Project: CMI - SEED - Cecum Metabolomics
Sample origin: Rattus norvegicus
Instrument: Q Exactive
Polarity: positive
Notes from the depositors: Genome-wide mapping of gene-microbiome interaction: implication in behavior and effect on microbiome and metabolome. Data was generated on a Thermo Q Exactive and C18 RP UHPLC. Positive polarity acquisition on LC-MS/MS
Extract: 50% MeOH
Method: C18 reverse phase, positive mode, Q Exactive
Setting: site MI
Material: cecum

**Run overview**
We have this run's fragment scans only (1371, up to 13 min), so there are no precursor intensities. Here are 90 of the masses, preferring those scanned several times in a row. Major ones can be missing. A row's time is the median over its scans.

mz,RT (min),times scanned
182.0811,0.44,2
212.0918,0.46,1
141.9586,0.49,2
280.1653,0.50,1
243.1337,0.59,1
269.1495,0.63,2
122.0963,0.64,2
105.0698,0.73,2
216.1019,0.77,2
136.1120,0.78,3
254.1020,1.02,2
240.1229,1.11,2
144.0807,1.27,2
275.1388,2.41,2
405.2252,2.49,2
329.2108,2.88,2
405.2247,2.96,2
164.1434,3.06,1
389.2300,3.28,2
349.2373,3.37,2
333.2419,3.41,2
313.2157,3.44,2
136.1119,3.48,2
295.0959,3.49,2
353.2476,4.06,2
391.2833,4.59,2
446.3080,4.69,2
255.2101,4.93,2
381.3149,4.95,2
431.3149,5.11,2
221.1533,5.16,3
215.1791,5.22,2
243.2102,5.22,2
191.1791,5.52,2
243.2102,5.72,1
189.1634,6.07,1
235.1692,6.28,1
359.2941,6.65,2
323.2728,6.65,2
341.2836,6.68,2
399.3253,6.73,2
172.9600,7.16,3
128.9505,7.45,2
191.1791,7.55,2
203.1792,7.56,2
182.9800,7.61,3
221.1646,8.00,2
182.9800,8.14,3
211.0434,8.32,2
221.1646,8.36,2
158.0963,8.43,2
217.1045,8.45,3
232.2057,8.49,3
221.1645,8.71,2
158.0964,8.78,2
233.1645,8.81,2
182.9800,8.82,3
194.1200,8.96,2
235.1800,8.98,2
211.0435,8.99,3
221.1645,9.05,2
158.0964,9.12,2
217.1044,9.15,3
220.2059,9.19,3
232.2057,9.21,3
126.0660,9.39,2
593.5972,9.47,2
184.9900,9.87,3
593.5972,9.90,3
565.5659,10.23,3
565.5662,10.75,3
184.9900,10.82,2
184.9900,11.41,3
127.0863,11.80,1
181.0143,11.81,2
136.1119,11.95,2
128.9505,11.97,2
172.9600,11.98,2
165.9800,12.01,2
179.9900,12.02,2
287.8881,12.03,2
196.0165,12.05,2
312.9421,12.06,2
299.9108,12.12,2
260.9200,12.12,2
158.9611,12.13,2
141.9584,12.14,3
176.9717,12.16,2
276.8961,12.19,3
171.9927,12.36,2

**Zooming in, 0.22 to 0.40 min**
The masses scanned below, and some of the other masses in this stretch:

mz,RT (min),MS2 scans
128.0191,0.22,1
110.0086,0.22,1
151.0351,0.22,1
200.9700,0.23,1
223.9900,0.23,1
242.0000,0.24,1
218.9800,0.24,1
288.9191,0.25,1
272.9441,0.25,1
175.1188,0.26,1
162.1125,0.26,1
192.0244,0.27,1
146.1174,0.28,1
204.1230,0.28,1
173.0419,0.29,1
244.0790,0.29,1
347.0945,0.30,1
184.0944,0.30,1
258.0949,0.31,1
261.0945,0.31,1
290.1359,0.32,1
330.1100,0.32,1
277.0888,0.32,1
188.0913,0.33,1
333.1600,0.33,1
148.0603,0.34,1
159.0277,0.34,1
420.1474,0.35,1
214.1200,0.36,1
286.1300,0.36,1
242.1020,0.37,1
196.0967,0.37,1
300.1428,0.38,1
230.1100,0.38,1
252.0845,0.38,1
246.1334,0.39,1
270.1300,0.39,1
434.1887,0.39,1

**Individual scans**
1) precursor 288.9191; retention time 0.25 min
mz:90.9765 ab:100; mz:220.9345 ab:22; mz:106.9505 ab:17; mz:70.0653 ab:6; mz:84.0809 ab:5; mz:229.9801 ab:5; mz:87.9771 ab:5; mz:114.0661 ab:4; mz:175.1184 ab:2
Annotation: Likely inorganic or metal-containing ion. This scan alone may not settle the call.

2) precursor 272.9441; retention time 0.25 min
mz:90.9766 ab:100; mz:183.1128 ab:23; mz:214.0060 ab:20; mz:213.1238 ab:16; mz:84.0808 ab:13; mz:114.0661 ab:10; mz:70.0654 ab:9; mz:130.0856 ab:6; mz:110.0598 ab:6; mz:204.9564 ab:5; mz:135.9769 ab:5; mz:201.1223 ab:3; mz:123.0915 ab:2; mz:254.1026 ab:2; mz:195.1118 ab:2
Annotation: Fragments with one fitting formula: 70.0654 C4H8N+. No formula scored well. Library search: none.

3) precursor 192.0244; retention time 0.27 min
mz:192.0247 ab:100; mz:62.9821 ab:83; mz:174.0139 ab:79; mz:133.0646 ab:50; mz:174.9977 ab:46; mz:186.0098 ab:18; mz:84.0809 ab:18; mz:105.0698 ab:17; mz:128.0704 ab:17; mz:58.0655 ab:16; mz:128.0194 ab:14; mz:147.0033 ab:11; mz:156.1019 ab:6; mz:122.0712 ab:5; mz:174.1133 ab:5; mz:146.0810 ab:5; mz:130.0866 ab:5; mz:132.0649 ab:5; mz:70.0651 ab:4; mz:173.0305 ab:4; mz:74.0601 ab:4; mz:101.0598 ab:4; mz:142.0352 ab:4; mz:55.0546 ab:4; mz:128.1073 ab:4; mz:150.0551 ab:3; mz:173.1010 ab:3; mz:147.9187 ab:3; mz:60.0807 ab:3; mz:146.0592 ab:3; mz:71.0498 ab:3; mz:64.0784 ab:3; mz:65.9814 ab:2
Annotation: Precursor loses NH3 to 174.9977, H2O to 174.0139, CH3NO to 147.0033, C5H7NO3 to 62.9821. No formula scored well. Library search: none.

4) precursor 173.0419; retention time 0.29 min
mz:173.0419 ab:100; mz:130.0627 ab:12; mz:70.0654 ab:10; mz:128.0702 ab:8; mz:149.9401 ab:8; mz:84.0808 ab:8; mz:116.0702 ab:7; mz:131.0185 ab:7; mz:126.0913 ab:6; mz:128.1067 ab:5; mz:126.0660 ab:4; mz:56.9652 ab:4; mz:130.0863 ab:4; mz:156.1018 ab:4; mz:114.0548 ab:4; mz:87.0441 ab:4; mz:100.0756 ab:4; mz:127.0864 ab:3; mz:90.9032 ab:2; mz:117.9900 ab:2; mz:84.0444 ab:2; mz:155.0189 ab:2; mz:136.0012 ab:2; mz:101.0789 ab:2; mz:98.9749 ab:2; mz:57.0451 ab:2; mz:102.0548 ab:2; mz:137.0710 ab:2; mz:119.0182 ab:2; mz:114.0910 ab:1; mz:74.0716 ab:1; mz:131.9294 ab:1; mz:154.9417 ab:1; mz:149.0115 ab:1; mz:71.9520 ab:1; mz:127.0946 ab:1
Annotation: Fragments with one fitting formula: 87.0441 C4H7O2+, 57.0451 C2H5N2+. No formula scored well. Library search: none.

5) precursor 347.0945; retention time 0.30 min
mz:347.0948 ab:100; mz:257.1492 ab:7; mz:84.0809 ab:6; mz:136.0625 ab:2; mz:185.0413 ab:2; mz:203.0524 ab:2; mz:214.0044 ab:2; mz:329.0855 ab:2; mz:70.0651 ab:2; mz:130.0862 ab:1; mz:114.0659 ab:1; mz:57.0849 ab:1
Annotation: Precursor loses C6H10O5 to 185.0413. Fragments with one fitting formula: 130.0862 C6H12NO2+, 114.0659 C4H8N3O+, 84.0809 C5H10N+, 70.0651 C4H8N+. Commonly read as 84.0809 (lysine or pipecolate immonium), 70.0651 (proline immonium), though other structures fit. No formula scored well. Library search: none.

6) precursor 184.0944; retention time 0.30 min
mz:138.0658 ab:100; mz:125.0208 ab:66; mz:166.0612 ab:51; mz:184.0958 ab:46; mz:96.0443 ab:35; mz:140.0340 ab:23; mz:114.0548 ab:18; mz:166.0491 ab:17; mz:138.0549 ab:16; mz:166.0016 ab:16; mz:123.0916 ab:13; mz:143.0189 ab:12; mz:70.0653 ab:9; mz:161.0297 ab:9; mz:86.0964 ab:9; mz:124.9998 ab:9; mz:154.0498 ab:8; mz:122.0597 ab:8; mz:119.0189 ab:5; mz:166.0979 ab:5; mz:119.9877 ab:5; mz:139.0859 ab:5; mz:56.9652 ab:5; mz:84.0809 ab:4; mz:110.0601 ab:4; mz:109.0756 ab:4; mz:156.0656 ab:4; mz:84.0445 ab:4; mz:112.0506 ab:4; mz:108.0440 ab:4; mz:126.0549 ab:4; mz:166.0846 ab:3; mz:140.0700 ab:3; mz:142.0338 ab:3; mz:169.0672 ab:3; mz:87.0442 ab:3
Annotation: Tentatively Carnitine, C[N+](C)(C)CC(O)CC(=O)O (C7H15NO3, [M+Na]+).
Ranked candidates for C7H16NO3 [M+Na]+: Carnitine, C[N+](C)(C)CC(O)CC(=O)O, p=54%; something else, p=46%
Assigned peaks: 184.0958 C7H15NNaO3+ (precursor); 125.0208 C4H6NaO3+ (C3H9N lost); 114.0548 C5H8NO2+; 110.0601 C6H8NO+; 96.0443 C5H6NO+; 86.0964 C5H12N+ (C2H3NaO3 lost); 84.0809 C5H10N+; 70.0653 C4H8N+

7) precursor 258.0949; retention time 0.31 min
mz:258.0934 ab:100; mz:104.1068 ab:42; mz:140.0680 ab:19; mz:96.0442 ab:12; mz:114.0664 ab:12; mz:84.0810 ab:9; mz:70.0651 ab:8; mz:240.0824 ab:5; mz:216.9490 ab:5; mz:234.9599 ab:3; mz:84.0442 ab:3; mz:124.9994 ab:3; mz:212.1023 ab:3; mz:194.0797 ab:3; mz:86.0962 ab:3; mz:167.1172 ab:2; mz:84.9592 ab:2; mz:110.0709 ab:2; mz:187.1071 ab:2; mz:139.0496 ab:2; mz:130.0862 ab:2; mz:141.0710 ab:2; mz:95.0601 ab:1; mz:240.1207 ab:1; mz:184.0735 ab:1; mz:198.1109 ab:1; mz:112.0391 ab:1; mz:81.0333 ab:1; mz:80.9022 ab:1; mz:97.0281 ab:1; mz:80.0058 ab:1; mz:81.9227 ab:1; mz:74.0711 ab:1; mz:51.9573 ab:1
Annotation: Fragments with one fitting formula: 114.0664 C4H8N3O+, 104.1068 C5H14NO+, 96.0442 C5H6NO+, 86.0962 C5H12N+, 84.0810 C5H10N+, 84.0442 C4H6NO+, 70.0651 C4H8N+. Commonly read as 104.1068 (choline), 84.0810 (lysine or pipecolate immonium), 70.0651 (proline immonium), though other structures fit. Tentative formulas, best first: C9H17NNaO6+ 0.38. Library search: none.

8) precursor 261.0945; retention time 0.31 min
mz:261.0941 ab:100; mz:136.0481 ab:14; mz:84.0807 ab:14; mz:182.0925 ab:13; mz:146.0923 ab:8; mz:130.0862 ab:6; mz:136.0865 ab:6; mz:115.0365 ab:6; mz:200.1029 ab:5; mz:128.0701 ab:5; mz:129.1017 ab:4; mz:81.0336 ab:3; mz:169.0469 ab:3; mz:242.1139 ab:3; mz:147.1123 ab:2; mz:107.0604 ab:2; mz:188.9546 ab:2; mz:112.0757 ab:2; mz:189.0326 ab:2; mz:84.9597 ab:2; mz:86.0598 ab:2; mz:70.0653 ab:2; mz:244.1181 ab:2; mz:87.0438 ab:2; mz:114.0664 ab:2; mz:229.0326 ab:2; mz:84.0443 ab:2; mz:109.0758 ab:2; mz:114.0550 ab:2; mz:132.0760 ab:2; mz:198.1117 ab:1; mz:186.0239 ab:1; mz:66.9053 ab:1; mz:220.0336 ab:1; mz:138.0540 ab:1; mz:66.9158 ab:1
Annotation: Precursor loses C6H10O4 to 115.0365. Fragments with one fitting formula: 146.0923 C5H12N3O2+, 136.0865 C7H10N3+, 130.0862 C6H12NO2+, 128.0701 C6H10NO2+, 114.0664 C4H8N3O+, 114.0550 C5H8NO2+, 112.0757 C6H10NO+, 109.0758 C6H9N2+, 107.0604 C6H7N2+, 87.0438 C4H7O2+, 86.0598 C4H8NO+, 84.0807 C5H10N+, 84.0443 C4H6NO+, 81.0336 C5H5O+, 70.0653 C4H8N+. Commonly read as 84.0807 (lysine or pipecolate immonium), though other structures fit. No formula scored well. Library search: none.

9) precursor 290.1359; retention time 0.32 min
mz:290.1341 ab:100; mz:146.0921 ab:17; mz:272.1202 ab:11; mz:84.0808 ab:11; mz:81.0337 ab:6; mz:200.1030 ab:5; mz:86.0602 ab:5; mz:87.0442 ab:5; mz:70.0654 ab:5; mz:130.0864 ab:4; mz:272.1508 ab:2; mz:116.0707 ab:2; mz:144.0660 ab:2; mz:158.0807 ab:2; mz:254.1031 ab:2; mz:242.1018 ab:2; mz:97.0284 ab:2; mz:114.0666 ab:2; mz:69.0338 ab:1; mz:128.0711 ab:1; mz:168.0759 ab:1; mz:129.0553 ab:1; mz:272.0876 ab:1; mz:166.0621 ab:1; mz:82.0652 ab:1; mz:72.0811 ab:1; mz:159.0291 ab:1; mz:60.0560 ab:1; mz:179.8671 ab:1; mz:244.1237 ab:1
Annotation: Fragments with one fitting formula: 159.0291 C6H7O5+, 158.0807 C7H12NO3+, 146.0921 C5H12N3O2+, 130.0864 C6H12NO2+, 116.0707 C5H10NO2+, 97.0284 C5H5O2+, 87.0442 C4H7O2+, 86.0602 C4H8NO+, 84.0808 C5H10N+, 82.0652 C5H8N+, 81.0337 C5H5O+, 72.0811 C4H10N+, 70.0654 C4H8N+, 69.0338 C4H5O+. Commonly read as 84.0808 (lysine or pipecolate immonium), 70.0654 (proline immonium), though other structures fit. No formula scored well. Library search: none.

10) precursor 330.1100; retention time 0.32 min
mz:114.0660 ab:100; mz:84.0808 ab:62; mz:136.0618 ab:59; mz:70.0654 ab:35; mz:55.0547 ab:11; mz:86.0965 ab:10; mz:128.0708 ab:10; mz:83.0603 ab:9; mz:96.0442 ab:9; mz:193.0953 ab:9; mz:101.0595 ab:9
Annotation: Fragments with one fitting formula: 136.0618 C5H6N5+, 128.0708 C6H10NO2+, 114.0660 C4H8N3O+, 101.0595 C5H9O2+, 96.0442 C5H6NO+, 86.0965 C5H12N+, 84.0808 C5H10N+, 83.0603 C4H7N2+, 70.0654 C4H8N+, 55.0547 C4H7+. Commonly read as 136.0618 (protonated adenine), 84.0808 (lysine or pipecolate immonium), 70.0654 (proline immonium), though other structures fit. Tentative formulas, best first: C14H13FN7O2+ 0.12. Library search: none.

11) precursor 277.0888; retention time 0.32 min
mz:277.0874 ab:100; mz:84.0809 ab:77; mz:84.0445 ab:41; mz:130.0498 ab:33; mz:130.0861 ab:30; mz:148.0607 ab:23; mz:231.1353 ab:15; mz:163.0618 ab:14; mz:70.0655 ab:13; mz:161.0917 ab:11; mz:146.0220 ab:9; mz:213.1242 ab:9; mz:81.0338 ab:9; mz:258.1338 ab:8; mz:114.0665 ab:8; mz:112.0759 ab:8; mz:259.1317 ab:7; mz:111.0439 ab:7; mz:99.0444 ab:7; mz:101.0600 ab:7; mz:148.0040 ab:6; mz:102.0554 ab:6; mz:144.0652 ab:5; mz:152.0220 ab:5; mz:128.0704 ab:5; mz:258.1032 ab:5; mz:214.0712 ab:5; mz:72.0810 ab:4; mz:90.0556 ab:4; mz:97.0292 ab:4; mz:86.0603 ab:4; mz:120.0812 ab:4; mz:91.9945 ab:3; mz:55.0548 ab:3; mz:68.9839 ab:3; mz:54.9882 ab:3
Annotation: Fragments with one fitting formula: 161.0917 C6H13N2O3+, 144.0652 C6H10NO3+, 130.0861 C6H12NO2+, 130.0498 C5H8NO3+, 128.0704 C6H10NO2+, 111.0439 C6H7O2+, 101.0600 C5H9O2+, 99.0444 C5H7O2+, 84.0445 C4H6NO+, 81.0338 C5H5O+, 72.0810 C4H10N+, 70.0655 C4H8N+. Commonly read as 84.0445 (glutamate or glutamine fragment), 70.0655 (proline immonium), though other structures fit. No formula scored well. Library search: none.

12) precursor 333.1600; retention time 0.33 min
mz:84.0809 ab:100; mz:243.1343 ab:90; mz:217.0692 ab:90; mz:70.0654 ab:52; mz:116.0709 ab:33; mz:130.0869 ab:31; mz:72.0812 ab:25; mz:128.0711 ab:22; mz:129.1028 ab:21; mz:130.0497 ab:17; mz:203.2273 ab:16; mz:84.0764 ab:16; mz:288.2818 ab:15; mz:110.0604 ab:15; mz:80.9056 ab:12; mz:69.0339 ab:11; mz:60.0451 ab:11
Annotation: Fragments with one fitting formula: 130.0497 C5H8NO3+, 116.0709 C5H10NO2+, 110.0604 C6H8NO+, 84.0809 C5H10N+, 72.0812 C4H10N+, 70.0654 C4H8N+, 69.0339 C4H5O+. Commonly read as 84.0809 (lysine or pipecolate immonium), 70.0654 (proline immonium), though other structures fit. No formula scored well. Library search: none.

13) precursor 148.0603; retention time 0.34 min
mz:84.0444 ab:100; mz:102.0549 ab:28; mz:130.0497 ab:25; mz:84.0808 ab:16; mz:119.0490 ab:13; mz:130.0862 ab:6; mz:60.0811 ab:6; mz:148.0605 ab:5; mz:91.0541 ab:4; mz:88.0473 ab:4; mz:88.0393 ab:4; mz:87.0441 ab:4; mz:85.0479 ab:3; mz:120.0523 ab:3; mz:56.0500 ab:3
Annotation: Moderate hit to glutamic acid, NC(CCC(=O)O)C(=O)O; C5H9NO4 as [M+H]+. The formula is firmer than the structure.
Assigned peaks: 148.0605 C5H10NO4+ (precursor); 130.0497 C5H8NO3+ (H2O lost); 102.0549 C4H8NO2+ (CH2O2 lost); 84.0444 C4H6NO+ (CH2O2 + H2O lost); 56.0500 C3H6N+ (C2H4O4 lost)

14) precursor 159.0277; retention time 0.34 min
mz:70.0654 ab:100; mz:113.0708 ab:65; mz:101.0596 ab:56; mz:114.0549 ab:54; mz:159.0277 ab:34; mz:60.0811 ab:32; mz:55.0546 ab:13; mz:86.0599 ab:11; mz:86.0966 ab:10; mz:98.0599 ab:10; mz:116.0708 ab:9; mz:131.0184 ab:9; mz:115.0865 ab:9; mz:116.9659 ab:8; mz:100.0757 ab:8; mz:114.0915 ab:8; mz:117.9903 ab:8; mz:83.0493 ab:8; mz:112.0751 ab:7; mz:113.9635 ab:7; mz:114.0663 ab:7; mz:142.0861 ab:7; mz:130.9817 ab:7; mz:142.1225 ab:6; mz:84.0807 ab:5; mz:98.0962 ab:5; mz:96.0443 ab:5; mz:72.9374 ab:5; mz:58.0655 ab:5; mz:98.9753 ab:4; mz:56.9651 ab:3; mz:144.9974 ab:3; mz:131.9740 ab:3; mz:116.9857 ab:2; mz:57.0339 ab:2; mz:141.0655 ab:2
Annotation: Best ion formula, uncertain: C5H4N4NaO+. Possibly formed in the source. Some main peaks are unassigned, so the spectrum may be mixed.

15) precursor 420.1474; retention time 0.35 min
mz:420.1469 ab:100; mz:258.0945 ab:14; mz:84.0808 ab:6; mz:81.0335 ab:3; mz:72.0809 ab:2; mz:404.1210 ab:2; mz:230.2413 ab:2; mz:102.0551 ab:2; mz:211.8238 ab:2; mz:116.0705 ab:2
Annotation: Likely formula C15H27NO11 ([M+Na]+, ion C15H27NNaO11+).
Assigned peaks: 420.1469 C15H27NNaO11+ (precursor); 258.0945 C9H17NNaO6+; 116.0705 C5H10NO2+; 102.0551 C4H8NO2+; 84.0808 C5H10N+; 81.0335 C5H5O+; 72.0809 C4H10N+

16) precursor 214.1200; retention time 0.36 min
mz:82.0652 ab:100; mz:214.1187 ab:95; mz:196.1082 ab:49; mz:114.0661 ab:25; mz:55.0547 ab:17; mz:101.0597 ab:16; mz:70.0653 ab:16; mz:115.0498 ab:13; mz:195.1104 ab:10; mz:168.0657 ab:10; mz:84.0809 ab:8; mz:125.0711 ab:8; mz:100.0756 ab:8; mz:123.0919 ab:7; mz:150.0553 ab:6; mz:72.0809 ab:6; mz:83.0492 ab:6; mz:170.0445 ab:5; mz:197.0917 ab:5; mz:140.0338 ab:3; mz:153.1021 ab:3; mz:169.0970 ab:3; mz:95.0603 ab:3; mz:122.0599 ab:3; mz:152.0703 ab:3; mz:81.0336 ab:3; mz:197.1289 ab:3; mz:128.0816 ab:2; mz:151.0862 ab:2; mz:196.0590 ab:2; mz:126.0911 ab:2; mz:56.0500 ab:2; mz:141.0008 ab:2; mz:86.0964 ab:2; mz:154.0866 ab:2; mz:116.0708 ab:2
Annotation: Fragments with one fitting formula: 168.0657 C8H10NO3+, 125.0711 C6H9N2O+, 123.0919 C7H11N2+, 115.0498 C4H7N2O2+, 114.0661 C4H8N3O+, 101.0597 C5H9O2+, 100.0756 C5H10NO+, 84.0809 C5H10N+, 83.0492 C5H7O+, 82.0652 C5H8N+, 72.0809 C4H10N+, 70.0653 C4H8N+, 55.0547 C4H7+. Commonly read as 70.0653 (proline immonium), though other structures fit. No formula scored well. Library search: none.

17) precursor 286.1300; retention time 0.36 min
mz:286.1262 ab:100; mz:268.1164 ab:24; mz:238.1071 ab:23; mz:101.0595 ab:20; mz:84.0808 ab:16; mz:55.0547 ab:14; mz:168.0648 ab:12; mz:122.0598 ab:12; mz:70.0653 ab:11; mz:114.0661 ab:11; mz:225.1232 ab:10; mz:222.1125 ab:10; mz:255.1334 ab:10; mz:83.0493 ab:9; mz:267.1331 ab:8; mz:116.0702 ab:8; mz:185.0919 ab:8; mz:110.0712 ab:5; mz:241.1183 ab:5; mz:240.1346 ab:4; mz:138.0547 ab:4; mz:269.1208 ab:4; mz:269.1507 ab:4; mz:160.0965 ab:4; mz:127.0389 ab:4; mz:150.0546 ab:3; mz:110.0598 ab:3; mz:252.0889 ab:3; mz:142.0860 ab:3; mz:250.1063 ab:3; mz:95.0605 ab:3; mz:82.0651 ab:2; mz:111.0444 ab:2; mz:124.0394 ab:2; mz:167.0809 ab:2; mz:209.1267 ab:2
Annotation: Fragments with one fitting formula: 160.0965 C7H14NO3+, 142.0860 C7H12NO2+, 138.0547 C7H8NO2+, 127.0389 C6H7O3+, 124.0394 C6H6NO2+, 122.0598 C7H8NO+, 116.0702 C5H10NO2+, 114.0661 C4H8N3O+, 111.0444 C6H7O2+, 110.0712 C5H8N3+, 110.0598 C6H8NO+, 101.0595 C5H9O2+, 95.0605 C5H7N2+, 84.0808 C5H10N+, 83.0493 C5H7O+, 82.0651 C5H8N+, 70.0653 C4H8N+, 55.0547 C4H7+. Commonly read as 110.0712 (histidine immonium), 84.0808 (lysine or pipecolate immonium), 70.0653 (proline immonium), though other structures fit. No formula scored well. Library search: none.

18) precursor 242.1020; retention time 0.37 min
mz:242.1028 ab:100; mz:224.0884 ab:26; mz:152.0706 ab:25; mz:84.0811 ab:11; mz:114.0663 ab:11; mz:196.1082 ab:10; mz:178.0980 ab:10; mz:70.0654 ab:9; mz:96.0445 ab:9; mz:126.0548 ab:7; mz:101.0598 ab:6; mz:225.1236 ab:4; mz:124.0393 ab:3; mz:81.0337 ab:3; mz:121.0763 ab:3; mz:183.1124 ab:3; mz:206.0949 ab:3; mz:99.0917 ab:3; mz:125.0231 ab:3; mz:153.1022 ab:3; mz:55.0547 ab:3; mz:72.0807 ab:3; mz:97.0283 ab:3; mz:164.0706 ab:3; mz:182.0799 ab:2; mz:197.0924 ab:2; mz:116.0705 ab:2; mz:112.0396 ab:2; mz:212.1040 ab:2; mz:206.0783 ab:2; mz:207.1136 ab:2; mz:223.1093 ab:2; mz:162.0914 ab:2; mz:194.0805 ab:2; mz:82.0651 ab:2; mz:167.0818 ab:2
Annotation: Ion formula C11H16NO5+; adduct and structure open.
Assigned peaks: 242.1028 C11H16NO5+ (precursor); 194.0805 C10H12NO3+ (CH4O2 lost); 164.0706 C9H10NO2+ (C2H6O3 lost); 162.0914 C10H12NO+ (CH4O4 lost); 152.0706 C8H10NO2+ (C3H6O3 lost); 126.0548 C6H8NO2+; 125.0231 C6H5O3+; 124.0393 C6H6NO2+; 112.0396 C5H6NO2+; 101.0598 C5H9O2+; 97.0283 C5H5O2+; 96.0445 C5H6NO+; 84.0811 C5H10N+; 82.0651 C5H8N+; 81.0337 C5H5O+; 72.0807 C4H10N+; 70.0654 C4H8N+; 55.0547 C4H7+

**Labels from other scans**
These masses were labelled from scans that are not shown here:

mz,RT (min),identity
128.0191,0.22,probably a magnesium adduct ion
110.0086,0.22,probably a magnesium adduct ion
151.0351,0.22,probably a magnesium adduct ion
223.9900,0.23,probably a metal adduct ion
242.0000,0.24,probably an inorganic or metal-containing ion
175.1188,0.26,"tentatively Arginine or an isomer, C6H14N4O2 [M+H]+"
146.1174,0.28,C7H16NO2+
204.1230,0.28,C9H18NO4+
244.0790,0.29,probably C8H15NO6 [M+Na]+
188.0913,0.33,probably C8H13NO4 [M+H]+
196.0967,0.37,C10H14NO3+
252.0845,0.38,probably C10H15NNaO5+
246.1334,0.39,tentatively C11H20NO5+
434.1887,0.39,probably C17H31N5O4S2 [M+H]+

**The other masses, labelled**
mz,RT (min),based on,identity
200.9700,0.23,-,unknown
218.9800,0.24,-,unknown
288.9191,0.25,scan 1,probably an inorganic or metal-containing ion
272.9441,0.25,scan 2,unknown
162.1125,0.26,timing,probably [M+H]+ of the molecule that gives 184.0944 (tentatively Carnitine)
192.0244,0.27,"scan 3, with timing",probably [M+2Na-H]+ of the molecule that gives 148.0603 (tentatively glutamic acid or an isomer)
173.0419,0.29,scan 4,unknown
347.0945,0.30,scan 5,unknown
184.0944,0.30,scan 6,"tentatively Carnitine, C7H15NO3 [M+Na]+"
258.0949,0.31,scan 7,unknown
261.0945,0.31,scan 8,unknown
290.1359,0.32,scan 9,unknown
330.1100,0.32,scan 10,unknown
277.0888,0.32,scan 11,unknown
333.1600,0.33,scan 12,unknown
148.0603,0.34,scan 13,"tentatively glutamic acid or an isomer, C5H9NO4 [M+H]+"
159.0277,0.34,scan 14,tentatively C5H4N4NaO+ (the spectrum may be mixed)
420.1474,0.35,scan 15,probably C15H27NO11 [M+Na]+
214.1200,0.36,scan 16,unknown
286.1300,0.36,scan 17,unknown
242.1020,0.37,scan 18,C11H16NO5+
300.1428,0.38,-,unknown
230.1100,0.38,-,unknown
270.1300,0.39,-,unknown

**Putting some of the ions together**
- At 0.30 min, 2 masses probably come from one molecule, tentatively Carnitine (C7H15NO3): 184.0944 [M+Na]+ and 162.1125 [M+H]+.
- At 0.34 min, 2 masses probably come from one molecule, tentatively glutamic acid or an isomer (C5H9NO4): 148.0603 [M+H]+ and 192.0244 [M+2Na-H]+.